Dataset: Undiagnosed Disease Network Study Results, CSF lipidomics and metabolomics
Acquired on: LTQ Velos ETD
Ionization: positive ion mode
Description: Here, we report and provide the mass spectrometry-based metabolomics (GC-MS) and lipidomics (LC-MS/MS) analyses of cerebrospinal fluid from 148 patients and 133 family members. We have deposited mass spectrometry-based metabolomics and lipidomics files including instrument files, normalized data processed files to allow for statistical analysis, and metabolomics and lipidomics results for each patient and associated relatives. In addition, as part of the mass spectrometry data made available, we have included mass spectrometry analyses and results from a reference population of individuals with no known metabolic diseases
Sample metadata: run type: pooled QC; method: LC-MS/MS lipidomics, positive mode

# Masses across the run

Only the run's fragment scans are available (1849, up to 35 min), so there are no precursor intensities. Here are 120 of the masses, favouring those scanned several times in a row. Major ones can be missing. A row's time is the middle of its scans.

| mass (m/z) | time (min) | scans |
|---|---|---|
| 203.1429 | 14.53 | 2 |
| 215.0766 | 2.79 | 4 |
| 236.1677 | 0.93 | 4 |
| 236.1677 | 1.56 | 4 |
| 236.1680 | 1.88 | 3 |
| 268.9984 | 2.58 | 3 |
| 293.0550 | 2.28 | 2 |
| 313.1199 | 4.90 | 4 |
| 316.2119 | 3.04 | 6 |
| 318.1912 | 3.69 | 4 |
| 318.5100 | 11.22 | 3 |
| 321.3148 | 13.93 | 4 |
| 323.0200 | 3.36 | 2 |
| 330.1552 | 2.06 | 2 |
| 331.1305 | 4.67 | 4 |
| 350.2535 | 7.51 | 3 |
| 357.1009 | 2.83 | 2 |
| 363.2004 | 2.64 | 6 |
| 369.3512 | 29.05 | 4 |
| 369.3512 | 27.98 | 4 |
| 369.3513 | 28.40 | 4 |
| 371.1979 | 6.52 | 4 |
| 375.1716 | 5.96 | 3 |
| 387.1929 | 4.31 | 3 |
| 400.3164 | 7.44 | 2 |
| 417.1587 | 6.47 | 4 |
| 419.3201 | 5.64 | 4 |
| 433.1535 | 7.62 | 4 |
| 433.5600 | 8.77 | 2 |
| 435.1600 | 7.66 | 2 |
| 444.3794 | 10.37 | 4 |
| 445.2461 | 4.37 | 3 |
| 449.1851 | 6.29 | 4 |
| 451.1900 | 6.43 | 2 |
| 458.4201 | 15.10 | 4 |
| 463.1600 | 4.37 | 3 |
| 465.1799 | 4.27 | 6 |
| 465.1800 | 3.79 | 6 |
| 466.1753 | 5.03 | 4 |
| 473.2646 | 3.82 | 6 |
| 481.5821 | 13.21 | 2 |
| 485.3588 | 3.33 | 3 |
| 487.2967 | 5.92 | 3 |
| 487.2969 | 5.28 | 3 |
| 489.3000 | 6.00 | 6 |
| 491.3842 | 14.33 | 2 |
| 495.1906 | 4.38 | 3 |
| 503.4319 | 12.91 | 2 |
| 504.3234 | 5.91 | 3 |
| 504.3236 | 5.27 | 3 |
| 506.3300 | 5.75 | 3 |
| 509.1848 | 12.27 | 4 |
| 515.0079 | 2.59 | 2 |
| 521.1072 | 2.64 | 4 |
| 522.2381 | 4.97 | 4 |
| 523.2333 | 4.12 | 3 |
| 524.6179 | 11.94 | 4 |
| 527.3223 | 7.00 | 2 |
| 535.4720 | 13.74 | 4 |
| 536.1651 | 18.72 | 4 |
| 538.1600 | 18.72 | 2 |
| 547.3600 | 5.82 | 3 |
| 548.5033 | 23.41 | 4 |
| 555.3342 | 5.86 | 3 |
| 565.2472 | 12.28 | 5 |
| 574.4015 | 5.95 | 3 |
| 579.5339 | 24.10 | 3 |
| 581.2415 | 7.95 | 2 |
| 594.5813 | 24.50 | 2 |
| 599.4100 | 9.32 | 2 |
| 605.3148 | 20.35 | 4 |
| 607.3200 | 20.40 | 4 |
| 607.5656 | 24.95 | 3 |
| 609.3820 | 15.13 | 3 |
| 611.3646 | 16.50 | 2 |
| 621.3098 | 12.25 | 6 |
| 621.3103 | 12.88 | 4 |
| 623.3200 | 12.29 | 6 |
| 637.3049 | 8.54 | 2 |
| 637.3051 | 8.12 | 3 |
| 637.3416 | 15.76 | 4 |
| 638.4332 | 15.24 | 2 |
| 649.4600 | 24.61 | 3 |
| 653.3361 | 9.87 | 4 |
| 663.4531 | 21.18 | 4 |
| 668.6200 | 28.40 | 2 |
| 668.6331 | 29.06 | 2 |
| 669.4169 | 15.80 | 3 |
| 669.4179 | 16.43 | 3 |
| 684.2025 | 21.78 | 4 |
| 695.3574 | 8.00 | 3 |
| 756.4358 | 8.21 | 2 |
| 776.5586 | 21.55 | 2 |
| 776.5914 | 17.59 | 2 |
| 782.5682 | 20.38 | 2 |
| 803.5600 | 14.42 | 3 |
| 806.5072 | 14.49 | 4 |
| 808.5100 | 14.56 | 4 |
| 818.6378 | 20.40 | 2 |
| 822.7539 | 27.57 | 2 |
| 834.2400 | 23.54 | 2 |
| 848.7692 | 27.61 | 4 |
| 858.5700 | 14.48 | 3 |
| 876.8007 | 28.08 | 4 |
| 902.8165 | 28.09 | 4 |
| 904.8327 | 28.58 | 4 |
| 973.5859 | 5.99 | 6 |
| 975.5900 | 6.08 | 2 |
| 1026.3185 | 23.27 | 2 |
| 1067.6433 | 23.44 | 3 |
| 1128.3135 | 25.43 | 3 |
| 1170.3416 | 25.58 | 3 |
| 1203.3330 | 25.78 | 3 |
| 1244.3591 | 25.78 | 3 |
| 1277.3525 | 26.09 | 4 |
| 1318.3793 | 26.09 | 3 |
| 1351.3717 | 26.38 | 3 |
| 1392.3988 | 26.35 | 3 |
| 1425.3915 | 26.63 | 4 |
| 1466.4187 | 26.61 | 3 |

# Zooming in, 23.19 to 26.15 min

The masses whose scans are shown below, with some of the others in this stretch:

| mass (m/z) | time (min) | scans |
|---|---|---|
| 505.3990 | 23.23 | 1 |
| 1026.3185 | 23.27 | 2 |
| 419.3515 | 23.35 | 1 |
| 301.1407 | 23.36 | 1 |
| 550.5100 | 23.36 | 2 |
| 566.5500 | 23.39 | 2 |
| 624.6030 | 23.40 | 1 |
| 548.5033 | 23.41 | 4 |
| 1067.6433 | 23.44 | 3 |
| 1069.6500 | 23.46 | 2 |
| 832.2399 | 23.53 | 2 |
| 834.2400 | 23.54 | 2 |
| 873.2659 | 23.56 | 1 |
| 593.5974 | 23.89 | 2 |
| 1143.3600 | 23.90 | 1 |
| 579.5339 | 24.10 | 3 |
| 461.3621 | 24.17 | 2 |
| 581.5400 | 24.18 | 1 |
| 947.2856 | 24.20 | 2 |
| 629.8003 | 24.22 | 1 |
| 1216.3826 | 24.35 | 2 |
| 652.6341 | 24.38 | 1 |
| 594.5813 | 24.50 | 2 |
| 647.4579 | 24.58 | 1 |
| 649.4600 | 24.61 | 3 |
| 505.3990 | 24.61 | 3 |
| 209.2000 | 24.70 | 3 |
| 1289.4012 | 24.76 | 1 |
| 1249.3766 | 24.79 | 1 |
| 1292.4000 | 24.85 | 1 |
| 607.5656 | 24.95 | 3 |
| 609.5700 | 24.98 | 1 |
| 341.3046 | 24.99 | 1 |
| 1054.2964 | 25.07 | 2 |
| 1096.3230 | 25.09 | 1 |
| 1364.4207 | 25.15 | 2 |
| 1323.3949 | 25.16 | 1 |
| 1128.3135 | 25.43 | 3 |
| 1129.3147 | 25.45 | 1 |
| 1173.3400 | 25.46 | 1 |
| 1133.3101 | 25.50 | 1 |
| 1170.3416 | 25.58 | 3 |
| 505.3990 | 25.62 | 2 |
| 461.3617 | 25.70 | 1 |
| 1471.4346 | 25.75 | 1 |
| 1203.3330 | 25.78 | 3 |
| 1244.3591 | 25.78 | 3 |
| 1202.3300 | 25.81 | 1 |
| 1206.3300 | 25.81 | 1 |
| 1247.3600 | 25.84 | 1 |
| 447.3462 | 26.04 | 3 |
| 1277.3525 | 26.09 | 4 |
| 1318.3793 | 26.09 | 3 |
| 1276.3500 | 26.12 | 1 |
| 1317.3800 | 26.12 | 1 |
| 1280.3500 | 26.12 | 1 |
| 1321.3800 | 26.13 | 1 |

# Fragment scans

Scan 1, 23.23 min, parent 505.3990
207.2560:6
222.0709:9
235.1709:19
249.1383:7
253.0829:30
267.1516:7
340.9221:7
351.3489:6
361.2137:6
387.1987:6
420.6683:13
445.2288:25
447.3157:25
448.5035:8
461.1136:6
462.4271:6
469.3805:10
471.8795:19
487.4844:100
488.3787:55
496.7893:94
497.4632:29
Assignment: Ion formula probably C30H53N2O4+. A better scan would help confirm this.

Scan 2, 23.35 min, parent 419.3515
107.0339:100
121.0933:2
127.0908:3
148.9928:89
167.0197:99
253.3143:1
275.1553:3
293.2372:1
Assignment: Ion formula probably C27H47O3+. A better scan would help confirm this. Much of the strong signal is not assigned to this ion.

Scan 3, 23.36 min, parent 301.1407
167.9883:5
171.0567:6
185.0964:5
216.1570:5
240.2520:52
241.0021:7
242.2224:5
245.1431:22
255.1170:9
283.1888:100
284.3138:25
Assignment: Ion formula C16H22NaO4+; adduct and structure open. Another ion of the same compound would help confirm this.

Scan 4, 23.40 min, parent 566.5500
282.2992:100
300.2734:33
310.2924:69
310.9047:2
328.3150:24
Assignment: Ion formula C36H72NO3+; adduct and structure open. A better scan would help confirm this. Much of the strong signal is not assigned to this ion.

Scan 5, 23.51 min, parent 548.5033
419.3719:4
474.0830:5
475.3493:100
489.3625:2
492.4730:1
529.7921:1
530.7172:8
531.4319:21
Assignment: Ion formula C35H66NO3+; adduct and structure open. A better scan would help confirm this. Much of the strong signal is not assigned to this ion.

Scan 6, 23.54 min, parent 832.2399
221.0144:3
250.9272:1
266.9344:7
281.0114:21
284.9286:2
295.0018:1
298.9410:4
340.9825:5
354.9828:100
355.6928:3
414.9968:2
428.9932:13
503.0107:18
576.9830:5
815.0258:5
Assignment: Reads as siloxane background ion. A better scan would help confirm this. (p = 0.93)

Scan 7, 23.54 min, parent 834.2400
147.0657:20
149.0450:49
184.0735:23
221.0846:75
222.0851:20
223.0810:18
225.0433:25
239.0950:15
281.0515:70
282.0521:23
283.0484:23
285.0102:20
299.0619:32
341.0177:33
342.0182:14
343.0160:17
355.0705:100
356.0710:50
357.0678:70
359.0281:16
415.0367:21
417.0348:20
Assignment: Small ions: 149.0450 C5H9O5+, 147.0657 C6H11O4+. Formula: undetermined. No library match.

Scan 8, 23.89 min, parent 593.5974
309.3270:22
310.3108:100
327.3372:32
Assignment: Likely CCCCCCCCCCCCCCCCCC(=O)NCCNC(=O)CCCCCCCCCCCCCCCCC or a close isomer (C38H76N2O2, [M+H]+). (p = 0.75).
Peak assignments: 327.3372 C20H43N2O+ | 310.3108 C20H40NO+ | 309.3270 C20H41N2+

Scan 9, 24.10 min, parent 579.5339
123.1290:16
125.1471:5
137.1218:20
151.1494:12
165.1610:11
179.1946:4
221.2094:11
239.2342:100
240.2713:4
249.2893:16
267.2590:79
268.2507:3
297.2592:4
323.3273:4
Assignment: Ion formula C37H71O4+; adduct and structure open. A better scan would help confirm this.

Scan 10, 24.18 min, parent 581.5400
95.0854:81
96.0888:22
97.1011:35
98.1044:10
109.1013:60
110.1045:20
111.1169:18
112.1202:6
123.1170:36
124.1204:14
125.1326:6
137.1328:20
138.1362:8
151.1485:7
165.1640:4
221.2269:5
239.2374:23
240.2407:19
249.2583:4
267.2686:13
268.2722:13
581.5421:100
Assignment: Small ions: 165.1640 C12H21+, 151.1485 C11H19+, 137.1328 C10H17+, 125.1326 C9H17+, 123.1170 C9H15+, 111.1169 C8H15+, 109.1013 C8H13+, 97.1011 C7H13+, 95.0854 C7H11+. Formula: undetermined. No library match.

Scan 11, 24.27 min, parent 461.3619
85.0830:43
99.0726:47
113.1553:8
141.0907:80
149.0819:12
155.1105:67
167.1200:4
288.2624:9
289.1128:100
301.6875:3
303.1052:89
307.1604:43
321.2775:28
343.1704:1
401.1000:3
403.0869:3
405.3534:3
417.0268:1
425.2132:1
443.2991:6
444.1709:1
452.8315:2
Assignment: Ion formula C29H49O4+; adduct and structure open. A better scan would help confirm this. Much of the strong signal is not assigned to this ion.

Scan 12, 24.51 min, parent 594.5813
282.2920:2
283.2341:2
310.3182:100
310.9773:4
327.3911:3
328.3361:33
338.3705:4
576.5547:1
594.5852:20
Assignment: Ion formula C38H76NO3+; adduct and structure open. A better scan would help confirm this. Much of the strong signal is not assigned to this ion.

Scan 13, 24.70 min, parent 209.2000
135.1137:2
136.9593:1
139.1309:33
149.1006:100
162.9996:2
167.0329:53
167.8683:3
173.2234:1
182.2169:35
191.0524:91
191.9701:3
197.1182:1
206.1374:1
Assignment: Reads as siloxane background ion. A better scan would help confirm this. (p = 0.93)

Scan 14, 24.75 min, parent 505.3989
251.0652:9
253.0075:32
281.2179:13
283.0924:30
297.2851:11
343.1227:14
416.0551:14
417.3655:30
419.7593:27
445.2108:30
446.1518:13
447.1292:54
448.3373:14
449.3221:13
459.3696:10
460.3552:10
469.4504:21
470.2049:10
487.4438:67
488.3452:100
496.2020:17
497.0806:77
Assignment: Ion formula probably C30H53N2O4+. A better scan would help confirm this. Much of the strong signal is not assigned to this ion.

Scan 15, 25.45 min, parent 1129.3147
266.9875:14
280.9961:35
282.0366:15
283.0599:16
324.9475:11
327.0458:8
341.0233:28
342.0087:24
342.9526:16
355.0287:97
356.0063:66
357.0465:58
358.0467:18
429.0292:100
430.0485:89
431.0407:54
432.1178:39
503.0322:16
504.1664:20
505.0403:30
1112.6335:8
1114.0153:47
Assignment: Reads as siloxane background ion. A better scan would help confirm this. (p = 0.93)

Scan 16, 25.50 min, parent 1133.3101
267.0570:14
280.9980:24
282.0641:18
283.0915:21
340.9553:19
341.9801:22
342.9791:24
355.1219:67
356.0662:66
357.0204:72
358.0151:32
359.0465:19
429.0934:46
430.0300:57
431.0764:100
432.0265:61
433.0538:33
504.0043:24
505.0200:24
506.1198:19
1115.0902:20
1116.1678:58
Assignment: Reads as siloxane background ion. A better scan would help confirm this. (p = 0.93)

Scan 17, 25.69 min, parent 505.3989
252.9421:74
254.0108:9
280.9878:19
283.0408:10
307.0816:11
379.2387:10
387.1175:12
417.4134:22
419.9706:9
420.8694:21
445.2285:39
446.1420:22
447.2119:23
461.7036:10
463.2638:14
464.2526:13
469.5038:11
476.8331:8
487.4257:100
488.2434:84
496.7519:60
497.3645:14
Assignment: Ion formula probably C30H53N2O4+. A better scan would help confirm this. Much of the strong signal is not assigned to this ion.

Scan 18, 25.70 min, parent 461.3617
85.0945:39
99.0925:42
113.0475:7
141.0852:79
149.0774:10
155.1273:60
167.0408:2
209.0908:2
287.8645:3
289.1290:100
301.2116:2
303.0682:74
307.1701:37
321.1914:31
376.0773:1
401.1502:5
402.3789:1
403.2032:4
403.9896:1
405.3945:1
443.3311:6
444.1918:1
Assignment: Ion formula C29H49O4+; adduct and structure open. A better scan would help confirm this. Much of the strong signal is not assigned to this ion.

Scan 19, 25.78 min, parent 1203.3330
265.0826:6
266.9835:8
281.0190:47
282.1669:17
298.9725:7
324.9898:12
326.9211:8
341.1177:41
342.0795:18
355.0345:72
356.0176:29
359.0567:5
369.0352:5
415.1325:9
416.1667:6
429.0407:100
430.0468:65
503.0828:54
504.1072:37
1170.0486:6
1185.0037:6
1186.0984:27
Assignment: Reads as siloxane background ion. A better scan would help confirm this. (p = 0.93)

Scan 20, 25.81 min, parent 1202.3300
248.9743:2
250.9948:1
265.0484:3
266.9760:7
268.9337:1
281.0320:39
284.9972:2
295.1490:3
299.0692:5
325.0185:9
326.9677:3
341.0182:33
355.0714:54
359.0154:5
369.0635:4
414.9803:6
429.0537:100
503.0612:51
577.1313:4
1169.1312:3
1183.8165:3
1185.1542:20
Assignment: Reads as siloxane background ion. A better scan would help confirm this. (p = 0.93)

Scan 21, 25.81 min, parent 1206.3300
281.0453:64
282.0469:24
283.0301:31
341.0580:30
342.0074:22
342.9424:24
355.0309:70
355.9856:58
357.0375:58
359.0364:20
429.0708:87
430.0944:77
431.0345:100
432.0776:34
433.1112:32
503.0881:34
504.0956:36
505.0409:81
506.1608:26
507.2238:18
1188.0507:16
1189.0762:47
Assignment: Reads as siloxane background ion. A better scan would help confirm this. (p = 0.93)

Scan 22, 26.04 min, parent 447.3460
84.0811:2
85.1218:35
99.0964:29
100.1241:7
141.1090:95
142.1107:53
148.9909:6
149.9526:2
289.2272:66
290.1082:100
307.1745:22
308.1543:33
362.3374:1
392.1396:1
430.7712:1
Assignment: Ion formula probably C28H47O4+. A better scan would help confirm this. Much of the strong signal is not assigned to this ion.

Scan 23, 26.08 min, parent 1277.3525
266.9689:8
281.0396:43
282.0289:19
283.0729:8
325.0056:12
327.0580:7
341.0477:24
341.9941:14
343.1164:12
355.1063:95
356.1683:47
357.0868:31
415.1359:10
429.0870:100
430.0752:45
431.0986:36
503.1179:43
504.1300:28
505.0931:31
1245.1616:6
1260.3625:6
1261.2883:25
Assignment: Reads as siloxane background ion. A better scan would help confirm this. (p = 0.93)

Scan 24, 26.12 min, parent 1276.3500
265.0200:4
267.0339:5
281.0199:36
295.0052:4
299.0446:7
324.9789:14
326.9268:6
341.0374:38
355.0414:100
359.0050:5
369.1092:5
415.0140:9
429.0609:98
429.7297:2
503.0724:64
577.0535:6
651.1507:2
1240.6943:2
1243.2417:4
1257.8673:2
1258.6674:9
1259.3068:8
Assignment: Reads as siloxane background ion. A better scan would help confirm this. (p = 0.93)

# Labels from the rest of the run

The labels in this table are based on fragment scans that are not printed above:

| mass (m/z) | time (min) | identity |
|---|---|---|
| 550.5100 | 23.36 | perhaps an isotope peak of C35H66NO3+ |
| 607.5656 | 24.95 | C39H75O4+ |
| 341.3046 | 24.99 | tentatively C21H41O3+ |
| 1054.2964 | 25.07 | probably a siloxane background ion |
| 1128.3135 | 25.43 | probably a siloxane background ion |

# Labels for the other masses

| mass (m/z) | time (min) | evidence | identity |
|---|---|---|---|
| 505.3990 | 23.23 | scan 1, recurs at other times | tentatively C30H53N2O4+ (perhaps background, or a peak's tail) |
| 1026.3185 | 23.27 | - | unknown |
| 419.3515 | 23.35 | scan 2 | tentatively C27H47O3+ (the spectrum may be mixed) |
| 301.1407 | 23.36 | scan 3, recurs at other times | probably C16H22NaO4+ (perhaps background, or a peak's tail) |
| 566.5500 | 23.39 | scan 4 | probably C36H72NO3+ (the spectrum may be mixed) |
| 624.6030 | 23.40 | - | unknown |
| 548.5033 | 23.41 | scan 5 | probably C35H66NO3+ (the spectrum may be mixed) |
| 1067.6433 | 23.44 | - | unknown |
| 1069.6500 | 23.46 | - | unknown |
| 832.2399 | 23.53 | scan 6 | probably a siloxane background ion |
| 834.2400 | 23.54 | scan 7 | unknown |
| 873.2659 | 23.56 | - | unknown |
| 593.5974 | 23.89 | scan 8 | likely CCCCCCCCCCCCCCCCCC(=O)NCCNC(=O)CCCCCCCCCCCCCCCCC or an isomer, C38H76N2O2 [M+H]+, usually a lab contaminant |
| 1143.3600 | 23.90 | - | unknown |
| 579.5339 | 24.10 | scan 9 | probably C37H71O4+ |
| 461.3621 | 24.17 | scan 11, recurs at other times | probably C29H49O4+ (the spectrum may be mixed) (perhaps background, or a peak's tail) |
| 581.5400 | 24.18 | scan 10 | unknown |
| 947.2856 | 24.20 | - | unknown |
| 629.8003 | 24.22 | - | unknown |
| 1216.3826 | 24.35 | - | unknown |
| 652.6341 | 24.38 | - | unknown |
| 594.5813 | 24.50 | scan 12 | probably C38H76NO3+ (the spectrum may be mixed) |
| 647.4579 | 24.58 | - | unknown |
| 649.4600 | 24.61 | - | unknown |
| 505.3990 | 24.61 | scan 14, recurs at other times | tentatively C30H53N2O4+ (the spectrum may be mixed) (perhaps background, or a peak's tail) |
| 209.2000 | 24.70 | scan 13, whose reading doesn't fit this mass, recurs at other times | unknown (perhaps background, or a peak's tail) |
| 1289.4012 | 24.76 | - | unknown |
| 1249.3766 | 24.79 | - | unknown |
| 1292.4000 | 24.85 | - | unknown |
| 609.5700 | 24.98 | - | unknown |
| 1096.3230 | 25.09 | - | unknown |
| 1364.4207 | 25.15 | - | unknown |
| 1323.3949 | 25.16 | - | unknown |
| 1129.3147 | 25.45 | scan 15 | probably a siloxane background ion |
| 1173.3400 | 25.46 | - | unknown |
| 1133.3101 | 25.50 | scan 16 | probably a siloxane background ion |
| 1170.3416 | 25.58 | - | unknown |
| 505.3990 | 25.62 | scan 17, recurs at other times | tentatively C30H53N2O4+ (the spectrum may be mixed) (perhaps background, or a peak's tail) |
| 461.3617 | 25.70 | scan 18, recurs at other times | probably C29H49O4+ (the spectrum may be mixed) (perhaps background, or a peak's tail) |
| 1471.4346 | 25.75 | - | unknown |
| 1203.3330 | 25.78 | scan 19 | probably a siloxane background ion |
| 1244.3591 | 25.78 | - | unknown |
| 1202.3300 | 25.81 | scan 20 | probably a siloxane background ion |
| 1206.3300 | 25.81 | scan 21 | probably a siloxane background ion |
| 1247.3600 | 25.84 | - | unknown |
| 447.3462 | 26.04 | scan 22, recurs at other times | tentatively C28H47O4+ (the spectrum may be mixed) (perhaps background, or a peak's tail) |
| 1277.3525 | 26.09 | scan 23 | probably a siloxane background ion |
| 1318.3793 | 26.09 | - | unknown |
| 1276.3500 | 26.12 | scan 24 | probably a siloxane background ion |
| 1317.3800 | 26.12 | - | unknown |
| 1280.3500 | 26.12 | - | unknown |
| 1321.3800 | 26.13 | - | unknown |